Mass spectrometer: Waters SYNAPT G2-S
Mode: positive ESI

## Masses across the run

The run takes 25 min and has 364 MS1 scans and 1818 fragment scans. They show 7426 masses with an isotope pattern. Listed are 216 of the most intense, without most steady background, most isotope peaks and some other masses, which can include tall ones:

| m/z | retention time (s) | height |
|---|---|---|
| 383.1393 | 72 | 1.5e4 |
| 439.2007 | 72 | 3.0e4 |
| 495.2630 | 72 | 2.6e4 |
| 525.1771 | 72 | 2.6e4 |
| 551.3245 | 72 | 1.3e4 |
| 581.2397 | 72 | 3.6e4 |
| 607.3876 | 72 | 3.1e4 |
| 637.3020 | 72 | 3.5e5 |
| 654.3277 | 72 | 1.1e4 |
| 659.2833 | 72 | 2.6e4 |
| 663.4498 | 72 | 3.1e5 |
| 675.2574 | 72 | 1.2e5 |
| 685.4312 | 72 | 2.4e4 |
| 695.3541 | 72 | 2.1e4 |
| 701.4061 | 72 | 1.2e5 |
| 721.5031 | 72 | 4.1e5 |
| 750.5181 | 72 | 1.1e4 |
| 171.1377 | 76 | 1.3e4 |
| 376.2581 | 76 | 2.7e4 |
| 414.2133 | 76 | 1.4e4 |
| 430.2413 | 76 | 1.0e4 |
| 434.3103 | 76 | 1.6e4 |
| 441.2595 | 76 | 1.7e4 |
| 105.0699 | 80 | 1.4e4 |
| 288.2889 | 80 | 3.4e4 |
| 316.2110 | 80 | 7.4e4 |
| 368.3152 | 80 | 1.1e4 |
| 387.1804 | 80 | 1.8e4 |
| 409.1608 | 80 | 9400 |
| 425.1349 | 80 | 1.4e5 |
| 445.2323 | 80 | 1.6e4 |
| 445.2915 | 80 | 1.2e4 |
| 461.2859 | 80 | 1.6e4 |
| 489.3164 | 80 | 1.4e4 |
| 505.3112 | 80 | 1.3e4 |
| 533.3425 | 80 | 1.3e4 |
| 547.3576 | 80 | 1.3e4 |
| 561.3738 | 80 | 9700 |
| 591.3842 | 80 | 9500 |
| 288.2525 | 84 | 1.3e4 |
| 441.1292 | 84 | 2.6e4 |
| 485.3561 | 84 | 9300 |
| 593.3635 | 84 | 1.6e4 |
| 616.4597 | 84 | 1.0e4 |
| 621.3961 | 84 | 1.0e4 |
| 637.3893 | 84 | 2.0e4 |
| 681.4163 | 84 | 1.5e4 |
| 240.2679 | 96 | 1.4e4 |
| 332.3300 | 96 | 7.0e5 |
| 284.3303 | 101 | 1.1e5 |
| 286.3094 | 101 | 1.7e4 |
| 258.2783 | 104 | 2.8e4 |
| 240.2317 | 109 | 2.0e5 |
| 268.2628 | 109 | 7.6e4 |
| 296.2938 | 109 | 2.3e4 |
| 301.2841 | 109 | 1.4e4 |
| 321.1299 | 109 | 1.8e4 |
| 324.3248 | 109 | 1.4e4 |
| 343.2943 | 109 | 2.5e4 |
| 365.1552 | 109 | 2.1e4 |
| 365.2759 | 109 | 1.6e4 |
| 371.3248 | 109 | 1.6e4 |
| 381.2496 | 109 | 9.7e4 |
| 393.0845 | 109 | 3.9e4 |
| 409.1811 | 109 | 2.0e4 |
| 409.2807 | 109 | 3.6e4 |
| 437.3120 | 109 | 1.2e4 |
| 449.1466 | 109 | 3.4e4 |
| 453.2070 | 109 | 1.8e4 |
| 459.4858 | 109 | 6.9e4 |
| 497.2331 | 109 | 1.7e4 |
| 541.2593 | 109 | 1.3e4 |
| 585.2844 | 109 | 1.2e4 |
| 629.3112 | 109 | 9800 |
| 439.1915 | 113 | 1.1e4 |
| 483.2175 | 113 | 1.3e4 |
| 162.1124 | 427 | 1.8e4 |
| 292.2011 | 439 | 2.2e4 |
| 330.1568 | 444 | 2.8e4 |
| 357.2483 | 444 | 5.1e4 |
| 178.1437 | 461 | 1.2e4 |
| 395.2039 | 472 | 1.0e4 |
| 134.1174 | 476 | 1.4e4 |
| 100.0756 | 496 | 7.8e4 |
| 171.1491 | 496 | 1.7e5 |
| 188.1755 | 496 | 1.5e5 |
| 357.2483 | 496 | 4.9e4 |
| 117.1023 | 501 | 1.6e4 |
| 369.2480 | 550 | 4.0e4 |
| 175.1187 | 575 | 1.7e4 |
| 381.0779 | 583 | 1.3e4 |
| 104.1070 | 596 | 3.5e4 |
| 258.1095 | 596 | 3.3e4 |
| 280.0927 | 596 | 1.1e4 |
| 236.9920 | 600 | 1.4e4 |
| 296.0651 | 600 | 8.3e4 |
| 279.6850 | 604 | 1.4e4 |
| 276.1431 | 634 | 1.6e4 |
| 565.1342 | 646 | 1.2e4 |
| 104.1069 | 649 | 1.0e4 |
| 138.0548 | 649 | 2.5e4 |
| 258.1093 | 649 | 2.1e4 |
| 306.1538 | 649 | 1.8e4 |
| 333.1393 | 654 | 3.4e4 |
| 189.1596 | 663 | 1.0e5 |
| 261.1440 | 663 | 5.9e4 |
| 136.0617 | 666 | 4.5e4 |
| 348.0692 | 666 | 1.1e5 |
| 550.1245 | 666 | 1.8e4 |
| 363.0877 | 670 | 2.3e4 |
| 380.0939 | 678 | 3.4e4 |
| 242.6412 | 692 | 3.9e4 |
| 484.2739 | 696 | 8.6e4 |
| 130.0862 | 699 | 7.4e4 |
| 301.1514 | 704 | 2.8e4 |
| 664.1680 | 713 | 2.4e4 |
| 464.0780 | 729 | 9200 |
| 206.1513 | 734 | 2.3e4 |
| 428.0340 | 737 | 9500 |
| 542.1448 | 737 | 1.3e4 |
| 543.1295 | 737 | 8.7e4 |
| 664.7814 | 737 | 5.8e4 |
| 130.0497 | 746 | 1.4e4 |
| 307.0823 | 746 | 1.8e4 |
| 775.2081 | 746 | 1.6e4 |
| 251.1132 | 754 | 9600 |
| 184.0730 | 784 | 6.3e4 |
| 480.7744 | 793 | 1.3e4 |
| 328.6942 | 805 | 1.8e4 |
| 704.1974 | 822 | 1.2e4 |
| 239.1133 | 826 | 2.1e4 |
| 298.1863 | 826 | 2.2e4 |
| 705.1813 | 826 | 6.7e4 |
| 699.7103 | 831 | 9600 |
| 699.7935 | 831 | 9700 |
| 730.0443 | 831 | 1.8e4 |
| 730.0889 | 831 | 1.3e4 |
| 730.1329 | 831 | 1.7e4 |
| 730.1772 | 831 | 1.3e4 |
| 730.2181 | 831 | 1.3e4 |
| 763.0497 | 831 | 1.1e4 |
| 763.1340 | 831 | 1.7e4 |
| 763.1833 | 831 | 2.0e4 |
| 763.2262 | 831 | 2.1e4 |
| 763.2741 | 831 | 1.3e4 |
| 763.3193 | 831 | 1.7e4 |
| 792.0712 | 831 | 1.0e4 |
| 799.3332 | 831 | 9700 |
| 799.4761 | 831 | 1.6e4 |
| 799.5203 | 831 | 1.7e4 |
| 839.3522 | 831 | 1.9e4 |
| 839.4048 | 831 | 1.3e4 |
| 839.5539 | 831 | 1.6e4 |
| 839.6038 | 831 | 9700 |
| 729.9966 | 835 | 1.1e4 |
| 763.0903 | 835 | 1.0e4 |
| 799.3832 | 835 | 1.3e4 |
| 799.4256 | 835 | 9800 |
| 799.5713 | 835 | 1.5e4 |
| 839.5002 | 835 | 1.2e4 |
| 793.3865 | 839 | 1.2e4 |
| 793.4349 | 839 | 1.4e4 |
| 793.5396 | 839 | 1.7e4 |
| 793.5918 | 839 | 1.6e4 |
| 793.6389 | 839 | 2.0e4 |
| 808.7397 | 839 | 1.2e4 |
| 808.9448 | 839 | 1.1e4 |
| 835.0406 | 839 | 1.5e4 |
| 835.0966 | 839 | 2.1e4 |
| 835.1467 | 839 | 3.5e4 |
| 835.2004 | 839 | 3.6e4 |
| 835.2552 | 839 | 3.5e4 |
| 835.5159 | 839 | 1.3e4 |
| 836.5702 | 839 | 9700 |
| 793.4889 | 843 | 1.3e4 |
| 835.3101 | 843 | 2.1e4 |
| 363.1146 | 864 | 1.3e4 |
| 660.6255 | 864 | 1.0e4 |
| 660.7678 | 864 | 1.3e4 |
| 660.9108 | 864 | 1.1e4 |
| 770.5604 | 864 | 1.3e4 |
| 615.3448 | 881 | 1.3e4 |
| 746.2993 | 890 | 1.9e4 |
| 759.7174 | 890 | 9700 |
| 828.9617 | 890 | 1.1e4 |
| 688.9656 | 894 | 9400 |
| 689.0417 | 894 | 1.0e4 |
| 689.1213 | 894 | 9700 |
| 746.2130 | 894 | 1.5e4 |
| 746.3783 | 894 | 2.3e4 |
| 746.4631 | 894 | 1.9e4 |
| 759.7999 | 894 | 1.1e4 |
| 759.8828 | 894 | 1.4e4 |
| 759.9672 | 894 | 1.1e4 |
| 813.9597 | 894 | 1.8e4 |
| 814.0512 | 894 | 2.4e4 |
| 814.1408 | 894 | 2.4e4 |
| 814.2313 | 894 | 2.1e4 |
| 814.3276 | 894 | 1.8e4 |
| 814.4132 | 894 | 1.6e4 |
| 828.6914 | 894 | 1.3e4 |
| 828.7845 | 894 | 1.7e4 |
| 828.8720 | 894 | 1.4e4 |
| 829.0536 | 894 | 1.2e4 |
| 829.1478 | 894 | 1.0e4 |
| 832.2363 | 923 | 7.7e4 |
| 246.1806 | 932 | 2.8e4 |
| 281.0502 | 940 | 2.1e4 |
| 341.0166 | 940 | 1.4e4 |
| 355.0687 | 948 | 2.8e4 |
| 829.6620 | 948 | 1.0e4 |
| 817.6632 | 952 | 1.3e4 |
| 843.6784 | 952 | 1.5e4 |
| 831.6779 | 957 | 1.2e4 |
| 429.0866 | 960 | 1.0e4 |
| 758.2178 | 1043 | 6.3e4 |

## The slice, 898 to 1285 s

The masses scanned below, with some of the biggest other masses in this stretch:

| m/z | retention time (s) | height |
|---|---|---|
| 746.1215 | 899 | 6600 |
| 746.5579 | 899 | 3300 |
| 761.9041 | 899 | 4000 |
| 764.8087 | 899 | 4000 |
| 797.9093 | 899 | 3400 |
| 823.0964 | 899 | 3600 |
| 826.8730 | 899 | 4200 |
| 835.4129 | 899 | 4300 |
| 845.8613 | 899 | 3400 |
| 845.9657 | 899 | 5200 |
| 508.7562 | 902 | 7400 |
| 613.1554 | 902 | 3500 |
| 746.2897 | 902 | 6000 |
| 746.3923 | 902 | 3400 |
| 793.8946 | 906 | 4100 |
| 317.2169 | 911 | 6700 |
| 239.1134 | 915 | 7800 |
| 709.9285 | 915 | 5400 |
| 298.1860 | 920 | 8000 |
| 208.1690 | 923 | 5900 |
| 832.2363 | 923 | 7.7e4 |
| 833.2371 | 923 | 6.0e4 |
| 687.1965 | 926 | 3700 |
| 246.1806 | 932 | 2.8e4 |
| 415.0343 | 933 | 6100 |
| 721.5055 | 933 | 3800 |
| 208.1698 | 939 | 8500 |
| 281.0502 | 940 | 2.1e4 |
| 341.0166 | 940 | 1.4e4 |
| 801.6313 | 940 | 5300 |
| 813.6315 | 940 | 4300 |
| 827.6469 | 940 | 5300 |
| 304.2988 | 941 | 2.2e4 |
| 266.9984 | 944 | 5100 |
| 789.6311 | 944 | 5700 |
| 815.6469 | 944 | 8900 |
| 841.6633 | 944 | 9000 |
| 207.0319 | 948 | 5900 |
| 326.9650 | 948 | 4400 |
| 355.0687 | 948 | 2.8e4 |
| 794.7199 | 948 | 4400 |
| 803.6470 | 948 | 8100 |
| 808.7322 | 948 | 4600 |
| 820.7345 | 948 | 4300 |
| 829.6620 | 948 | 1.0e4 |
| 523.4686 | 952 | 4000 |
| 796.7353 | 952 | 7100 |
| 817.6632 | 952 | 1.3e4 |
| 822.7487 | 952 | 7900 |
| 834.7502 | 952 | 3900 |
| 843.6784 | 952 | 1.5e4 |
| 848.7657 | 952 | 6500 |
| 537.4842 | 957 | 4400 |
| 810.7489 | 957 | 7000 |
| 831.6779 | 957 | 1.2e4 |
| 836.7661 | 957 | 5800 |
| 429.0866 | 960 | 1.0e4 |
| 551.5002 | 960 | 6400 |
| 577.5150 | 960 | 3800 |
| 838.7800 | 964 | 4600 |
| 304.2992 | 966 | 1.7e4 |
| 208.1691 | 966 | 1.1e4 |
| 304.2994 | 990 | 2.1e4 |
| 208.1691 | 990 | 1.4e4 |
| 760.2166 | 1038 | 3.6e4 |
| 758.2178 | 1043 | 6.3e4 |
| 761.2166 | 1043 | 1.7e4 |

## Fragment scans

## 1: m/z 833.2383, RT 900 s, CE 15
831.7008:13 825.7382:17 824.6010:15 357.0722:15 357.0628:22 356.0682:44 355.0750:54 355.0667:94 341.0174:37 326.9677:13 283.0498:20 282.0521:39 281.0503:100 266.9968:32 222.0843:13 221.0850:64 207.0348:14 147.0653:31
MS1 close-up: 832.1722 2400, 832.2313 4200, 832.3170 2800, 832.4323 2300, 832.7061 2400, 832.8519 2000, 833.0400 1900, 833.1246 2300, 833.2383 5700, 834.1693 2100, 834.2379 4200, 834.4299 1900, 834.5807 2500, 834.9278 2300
Small ions: 147.0653 C6H11O4+. No confident formula. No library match. The spectrum may be mixed.

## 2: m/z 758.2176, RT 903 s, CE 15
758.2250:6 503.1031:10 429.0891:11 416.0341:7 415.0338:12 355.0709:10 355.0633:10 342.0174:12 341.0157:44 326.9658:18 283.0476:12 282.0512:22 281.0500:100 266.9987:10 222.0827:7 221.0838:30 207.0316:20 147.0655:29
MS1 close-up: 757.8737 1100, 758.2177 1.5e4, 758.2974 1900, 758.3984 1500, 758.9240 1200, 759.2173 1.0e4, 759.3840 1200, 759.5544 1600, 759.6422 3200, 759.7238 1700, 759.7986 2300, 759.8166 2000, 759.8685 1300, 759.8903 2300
Reads as siloxane background ion. Confidence 0.95. The spectrum may be mixed.

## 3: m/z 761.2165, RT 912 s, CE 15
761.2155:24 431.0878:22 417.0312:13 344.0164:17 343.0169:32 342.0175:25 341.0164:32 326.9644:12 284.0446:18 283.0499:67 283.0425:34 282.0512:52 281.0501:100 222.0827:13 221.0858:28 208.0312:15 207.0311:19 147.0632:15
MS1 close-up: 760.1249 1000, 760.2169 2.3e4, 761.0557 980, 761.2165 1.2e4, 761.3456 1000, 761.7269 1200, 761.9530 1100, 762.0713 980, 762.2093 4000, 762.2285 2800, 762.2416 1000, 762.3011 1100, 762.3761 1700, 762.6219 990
Reads as siloxane background ion. A better scan would help confirm this. Confidence 0.93. The spectrum may be mixed.

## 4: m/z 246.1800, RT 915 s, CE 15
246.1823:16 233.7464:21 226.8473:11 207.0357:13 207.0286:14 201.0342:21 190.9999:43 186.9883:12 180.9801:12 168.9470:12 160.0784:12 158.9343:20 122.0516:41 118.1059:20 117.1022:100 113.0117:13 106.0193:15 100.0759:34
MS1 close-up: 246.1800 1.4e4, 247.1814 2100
Small ions: 117.1022 C5H13N2O+, 100.0759 C5H10NO+. No confident formula. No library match.

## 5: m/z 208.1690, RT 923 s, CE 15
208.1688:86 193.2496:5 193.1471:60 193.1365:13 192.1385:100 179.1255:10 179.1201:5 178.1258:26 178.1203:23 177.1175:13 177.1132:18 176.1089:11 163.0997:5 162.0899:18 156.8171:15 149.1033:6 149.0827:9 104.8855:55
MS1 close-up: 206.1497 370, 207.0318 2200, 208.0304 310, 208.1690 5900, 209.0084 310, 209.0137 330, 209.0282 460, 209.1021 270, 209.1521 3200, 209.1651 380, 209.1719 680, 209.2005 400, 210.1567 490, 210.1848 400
Ion formula probably C13H22NO+. A better scan would help confirm this.

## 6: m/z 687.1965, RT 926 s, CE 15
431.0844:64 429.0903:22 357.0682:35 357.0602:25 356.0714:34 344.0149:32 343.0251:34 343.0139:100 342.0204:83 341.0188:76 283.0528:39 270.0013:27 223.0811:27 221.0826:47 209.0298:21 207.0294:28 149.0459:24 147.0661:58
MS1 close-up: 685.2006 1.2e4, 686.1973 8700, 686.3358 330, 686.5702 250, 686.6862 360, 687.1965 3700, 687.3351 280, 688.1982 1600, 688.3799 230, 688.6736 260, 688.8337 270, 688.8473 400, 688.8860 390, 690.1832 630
Small ions: 149.0459 C6H5N4O+, 147.0661 C7H7N4+. No confident formula. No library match. The spectrum may be mixed.

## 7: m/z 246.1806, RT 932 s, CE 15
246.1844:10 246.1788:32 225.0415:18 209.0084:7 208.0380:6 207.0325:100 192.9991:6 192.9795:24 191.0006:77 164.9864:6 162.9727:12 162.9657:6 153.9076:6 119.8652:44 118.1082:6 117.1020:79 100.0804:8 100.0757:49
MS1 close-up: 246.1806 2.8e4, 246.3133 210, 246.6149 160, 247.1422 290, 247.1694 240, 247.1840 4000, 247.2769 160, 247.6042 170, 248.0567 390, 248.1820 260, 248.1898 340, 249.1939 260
Small ions: 117.1020 C5H13N2O+, 100.0757 C5H10NO+. No confident formula. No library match.

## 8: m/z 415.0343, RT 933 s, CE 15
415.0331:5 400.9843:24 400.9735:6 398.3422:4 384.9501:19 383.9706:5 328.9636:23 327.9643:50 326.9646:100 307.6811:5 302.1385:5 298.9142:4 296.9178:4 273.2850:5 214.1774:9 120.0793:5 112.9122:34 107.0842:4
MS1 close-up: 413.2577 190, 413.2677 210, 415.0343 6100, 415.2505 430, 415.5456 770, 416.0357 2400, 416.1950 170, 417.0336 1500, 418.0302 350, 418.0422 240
Reads as inorganic or metal-containing ion. A better scan would help confirm this. Confidence 0.78.

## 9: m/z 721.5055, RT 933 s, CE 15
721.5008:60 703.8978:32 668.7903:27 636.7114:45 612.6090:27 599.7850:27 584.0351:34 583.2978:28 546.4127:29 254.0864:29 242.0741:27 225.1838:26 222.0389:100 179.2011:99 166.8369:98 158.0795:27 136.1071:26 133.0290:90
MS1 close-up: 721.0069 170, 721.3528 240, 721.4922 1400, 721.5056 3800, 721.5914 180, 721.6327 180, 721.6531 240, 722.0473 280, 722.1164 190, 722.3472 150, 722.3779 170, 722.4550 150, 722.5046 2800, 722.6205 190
No confident formula. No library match. The spectrum may be mixed.

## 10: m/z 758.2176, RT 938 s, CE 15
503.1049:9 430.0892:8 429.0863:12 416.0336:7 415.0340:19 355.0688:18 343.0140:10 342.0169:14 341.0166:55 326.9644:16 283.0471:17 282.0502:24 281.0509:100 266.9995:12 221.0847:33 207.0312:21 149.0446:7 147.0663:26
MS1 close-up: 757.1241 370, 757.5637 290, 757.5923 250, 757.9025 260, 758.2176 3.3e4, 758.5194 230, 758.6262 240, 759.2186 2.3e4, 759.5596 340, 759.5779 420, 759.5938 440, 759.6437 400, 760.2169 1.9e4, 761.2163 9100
Small ions: 149.0446 C5H9O5+, 147.0663 C7H7N4+. No confident formula. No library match.

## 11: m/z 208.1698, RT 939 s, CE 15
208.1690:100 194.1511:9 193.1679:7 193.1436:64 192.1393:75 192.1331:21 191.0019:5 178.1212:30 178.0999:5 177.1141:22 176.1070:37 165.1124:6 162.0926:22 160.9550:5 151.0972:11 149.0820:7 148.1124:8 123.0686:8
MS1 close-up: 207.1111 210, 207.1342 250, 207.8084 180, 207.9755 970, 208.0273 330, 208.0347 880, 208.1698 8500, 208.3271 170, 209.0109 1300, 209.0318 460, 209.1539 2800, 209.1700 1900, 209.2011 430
Ion formula probably C13H22NO+. A better scan would help confirm this.

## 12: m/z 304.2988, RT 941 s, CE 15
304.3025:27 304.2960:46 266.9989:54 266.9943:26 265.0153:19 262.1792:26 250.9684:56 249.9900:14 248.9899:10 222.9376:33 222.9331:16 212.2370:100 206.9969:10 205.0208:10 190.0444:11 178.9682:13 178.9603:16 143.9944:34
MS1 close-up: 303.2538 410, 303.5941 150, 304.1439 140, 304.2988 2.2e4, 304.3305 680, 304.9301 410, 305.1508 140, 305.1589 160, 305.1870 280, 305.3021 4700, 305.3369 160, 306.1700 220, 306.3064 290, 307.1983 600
Likely Benzododecinium, CCCCCCCCCCCC[N+](C)(C)Cc1ccccc1 or a close isomer (C21H38N, [M]+). Much of the strong signal is not assigned to this ion.

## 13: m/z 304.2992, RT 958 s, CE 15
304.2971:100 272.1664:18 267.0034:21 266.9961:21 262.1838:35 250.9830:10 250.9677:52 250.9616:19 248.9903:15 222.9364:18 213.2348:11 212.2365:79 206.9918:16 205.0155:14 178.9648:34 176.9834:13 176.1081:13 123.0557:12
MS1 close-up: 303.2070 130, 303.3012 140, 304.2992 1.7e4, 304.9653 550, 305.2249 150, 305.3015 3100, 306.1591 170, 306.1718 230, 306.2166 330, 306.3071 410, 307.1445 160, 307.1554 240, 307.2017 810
No confident formula. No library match.

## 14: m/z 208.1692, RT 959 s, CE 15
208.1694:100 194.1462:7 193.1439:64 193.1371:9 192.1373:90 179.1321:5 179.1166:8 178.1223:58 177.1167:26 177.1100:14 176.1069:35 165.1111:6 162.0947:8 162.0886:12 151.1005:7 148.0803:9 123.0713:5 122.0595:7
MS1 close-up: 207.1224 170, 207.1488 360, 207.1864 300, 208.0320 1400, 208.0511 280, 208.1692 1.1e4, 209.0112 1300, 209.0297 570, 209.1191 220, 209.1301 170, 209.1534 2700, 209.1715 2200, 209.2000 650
Ion formula C13H22NO+; adduct and structure open. A better scan would help confirm this.

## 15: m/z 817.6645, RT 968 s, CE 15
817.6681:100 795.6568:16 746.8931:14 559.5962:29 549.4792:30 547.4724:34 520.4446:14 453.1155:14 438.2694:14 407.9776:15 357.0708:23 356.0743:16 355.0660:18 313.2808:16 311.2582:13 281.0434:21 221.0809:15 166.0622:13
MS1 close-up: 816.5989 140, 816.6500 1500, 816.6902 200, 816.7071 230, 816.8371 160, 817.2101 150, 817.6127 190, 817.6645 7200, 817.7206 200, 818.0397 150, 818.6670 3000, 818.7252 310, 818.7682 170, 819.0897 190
Ion formula C49H94KO6+; adduct and structure open. Another ion of the same compound would help confirm this.

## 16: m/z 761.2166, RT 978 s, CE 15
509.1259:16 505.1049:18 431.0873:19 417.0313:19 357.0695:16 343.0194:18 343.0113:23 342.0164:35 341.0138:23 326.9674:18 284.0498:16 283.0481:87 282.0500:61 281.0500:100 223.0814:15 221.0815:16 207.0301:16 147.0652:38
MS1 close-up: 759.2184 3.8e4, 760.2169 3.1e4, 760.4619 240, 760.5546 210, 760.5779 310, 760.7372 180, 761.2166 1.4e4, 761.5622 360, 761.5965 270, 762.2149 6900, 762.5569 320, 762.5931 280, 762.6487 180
Small ions: 147.0652 C6H11O4+. No confident formula. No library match.

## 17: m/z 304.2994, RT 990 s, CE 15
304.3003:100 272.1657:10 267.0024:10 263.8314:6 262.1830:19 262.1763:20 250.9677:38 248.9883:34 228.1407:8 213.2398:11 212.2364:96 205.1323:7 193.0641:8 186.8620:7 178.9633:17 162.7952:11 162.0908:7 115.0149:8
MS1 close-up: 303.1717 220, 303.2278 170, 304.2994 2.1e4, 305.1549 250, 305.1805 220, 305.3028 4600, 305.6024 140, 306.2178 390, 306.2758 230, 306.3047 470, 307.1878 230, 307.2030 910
[M]+ of C21H38N; a weak lead is Benzododecinium, CCCCCCCCCCCC[N+](C)(C)Cc1ccccc1 or something close to it.

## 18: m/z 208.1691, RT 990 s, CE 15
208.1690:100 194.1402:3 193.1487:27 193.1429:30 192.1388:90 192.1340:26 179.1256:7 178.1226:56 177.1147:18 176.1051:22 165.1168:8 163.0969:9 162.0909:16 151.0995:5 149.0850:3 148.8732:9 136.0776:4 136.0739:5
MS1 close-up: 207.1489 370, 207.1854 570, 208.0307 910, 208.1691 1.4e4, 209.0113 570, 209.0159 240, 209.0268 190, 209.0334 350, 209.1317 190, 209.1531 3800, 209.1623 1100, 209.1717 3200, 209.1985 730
Ion formula C13H22NO+; adduct and structure open. Another ion of the same compound would help confirm this.

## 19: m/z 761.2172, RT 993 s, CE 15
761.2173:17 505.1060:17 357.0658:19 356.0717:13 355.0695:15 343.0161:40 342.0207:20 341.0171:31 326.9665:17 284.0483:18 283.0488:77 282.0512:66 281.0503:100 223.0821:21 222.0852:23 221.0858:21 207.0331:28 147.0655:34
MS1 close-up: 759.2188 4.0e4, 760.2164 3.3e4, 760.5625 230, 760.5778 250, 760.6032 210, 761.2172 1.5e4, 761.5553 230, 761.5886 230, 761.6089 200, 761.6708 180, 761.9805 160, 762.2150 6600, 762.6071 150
Small ions: 147.0655 C6H11O4+. No confident formula. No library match.

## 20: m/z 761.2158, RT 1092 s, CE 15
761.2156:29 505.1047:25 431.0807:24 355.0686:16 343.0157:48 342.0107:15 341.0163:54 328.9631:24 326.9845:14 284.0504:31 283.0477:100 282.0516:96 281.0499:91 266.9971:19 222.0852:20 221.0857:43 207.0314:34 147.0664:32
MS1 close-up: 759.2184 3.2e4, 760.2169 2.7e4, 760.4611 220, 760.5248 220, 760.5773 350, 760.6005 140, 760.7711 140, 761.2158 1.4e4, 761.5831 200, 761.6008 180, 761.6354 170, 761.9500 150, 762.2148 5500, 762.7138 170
Small ions: 147.0664 C7H7N4+. No confident formula. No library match.

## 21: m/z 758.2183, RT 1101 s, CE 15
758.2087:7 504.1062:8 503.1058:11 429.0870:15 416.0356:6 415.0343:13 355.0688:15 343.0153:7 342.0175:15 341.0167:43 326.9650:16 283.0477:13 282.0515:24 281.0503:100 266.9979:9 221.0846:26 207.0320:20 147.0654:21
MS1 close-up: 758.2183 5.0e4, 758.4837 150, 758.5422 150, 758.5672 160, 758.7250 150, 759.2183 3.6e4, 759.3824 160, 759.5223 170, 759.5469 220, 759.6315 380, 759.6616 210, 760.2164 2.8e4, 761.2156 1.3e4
Small ions: 147.0654 C6H11O4+. No confident formula. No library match.

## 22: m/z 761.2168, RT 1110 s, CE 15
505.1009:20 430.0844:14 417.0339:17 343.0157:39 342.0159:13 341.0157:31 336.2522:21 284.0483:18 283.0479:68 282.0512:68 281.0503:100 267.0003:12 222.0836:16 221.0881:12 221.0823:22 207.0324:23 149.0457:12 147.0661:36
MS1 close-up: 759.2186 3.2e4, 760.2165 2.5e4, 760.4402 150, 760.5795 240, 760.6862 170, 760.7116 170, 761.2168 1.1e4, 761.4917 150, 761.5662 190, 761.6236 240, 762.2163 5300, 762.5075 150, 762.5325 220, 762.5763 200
Small ions: 149.0457 C6H5N4O+, 147.0661 C7H7N4+. No confident formula. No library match.

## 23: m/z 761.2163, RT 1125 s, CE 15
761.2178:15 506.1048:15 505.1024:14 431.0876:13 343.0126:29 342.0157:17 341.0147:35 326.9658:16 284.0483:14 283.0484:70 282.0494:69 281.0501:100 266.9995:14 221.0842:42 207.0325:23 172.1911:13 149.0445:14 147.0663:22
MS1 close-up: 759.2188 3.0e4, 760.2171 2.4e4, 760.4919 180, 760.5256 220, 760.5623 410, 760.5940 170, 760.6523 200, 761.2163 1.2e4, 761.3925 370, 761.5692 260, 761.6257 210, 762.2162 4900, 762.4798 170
Small ions: 149.0445 C5H9O5+, 147.0663 C7H7N4+. No confident formula. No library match.

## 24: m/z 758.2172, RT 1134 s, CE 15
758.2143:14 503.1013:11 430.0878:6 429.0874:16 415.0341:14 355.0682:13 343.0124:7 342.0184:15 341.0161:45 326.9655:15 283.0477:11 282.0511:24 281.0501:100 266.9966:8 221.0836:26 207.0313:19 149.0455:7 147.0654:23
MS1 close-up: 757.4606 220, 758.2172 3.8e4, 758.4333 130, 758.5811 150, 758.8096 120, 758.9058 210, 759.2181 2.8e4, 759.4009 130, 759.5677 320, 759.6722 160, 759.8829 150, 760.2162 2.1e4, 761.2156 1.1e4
Small ions: 149.0455 C6H5N4O+, 147.0654 C6H11O4+. No confident formula. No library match.

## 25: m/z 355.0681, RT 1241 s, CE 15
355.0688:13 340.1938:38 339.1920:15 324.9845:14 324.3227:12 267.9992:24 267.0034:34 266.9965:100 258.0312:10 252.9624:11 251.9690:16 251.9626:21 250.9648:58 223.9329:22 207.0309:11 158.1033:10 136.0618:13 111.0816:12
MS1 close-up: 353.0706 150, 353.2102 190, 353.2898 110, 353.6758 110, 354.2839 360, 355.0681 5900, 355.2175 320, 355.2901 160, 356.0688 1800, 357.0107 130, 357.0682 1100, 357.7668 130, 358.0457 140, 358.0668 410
Small ions: 136.0618 C5H6N5+. No confident formula. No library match.

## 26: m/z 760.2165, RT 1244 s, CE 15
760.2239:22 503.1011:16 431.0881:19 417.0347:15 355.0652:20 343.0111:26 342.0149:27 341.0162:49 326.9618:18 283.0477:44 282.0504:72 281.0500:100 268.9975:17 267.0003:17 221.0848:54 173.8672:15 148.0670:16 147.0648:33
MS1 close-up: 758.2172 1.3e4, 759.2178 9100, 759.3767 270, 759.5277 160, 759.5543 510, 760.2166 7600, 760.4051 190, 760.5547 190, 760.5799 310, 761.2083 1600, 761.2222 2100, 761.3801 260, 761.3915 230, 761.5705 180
Reads as siloxane background ion. Confidence 0.95.

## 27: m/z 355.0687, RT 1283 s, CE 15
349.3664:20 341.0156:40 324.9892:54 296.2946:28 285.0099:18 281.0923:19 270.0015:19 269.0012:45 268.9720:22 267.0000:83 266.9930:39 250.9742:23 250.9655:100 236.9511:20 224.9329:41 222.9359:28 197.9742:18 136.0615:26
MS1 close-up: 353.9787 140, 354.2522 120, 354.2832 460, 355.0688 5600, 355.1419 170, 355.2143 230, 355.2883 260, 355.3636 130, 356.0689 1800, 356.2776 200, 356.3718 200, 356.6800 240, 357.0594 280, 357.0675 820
Small ions: 136.0615 C5H6N5+. Commonly read as 136.0615 (protonated adenine), though other structures fit. No confident formula. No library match.

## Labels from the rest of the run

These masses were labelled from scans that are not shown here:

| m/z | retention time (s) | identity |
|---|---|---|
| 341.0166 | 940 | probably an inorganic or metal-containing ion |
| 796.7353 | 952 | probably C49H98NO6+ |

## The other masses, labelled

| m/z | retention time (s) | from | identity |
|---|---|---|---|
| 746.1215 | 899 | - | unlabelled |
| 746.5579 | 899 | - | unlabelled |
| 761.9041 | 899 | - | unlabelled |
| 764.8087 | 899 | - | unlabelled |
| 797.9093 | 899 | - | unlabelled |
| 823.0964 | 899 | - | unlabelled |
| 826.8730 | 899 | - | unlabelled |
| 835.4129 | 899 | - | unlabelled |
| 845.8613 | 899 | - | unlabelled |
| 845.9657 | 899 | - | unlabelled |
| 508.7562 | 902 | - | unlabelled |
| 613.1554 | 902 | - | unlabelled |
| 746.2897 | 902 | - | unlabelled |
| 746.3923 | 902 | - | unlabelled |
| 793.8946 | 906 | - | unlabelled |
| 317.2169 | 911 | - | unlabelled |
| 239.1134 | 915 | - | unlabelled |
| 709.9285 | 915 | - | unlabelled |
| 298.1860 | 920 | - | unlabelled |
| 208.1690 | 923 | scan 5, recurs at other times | tentatively C13H22NO+ (perhaps background, or a peak's tail) |
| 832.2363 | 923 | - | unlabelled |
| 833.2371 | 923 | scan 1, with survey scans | probably an isotope peak of 832.2363 |
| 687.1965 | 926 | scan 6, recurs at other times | unlabelled (perhaps background, or a peak's tail) |
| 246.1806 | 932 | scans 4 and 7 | unlabelled |
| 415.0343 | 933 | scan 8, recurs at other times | probably an inorganic or metal-containing ion (perhaps background, or a peak's tail) |
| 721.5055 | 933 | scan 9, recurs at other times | unlabelled (perhaps background, or a peak's tail) |
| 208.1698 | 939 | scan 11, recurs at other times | tentatively C13H22NO+ (perhaps background, or a peak's tail) |
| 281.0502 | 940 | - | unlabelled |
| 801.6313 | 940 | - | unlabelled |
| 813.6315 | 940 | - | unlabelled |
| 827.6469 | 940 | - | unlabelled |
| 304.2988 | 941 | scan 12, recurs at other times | likely Benzododecinium or an isomer, C21H38N [M]+ (the spectrum may be mixed), usually a lab contaminant (perhaps background, or a peak's tail) |
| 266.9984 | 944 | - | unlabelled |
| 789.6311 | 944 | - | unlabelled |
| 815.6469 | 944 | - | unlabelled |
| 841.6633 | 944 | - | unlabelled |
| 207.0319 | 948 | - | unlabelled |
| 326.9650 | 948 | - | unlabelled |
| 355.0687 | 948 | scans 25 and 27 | unlabelled |
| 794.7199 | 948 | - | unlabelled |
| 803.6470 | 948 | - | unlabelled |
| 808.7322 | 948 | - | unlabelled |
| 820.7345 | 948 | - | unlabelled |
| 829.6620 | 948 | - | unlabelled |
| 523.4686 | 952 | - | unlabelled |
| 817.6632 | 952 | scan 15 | probably C49H94KO6+ |
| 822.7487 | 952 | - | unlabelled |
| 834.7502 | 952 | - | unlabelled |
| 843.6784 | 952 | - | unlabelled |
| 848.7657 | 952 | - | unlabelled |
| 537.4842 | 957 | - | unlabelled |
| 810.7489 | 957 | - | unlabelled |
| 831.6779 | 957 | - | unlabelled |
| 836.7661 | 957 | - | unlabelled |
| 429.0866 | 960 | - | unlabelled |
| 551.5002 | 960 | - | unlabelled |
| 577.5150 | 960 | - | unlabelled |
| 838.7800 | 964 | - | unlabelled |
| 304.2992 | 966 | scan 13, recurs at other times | unlabelled (perhaps background, or a peak's tail) |
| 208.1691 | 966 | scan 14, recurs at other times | probably C13H22NO+ (perhaps background, or a peak's tail) |
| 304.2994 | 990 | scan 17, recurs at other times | tentatively Benzododecinium or an isomer, C21H38N [M]+, usually a lab contaminant (perhaps background, or a peak's tail) |
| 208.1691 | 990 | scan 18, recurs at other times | probably C13H22NO+ (perhaps background, or a peak's tail) |
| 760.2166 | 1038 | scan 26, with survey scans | probably an isotope peak of 758.2178 |
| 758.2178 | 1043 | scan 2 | probably a siloxane background ion |
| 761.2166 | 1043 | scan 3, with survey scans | probably an isotope peak of 758.2178 |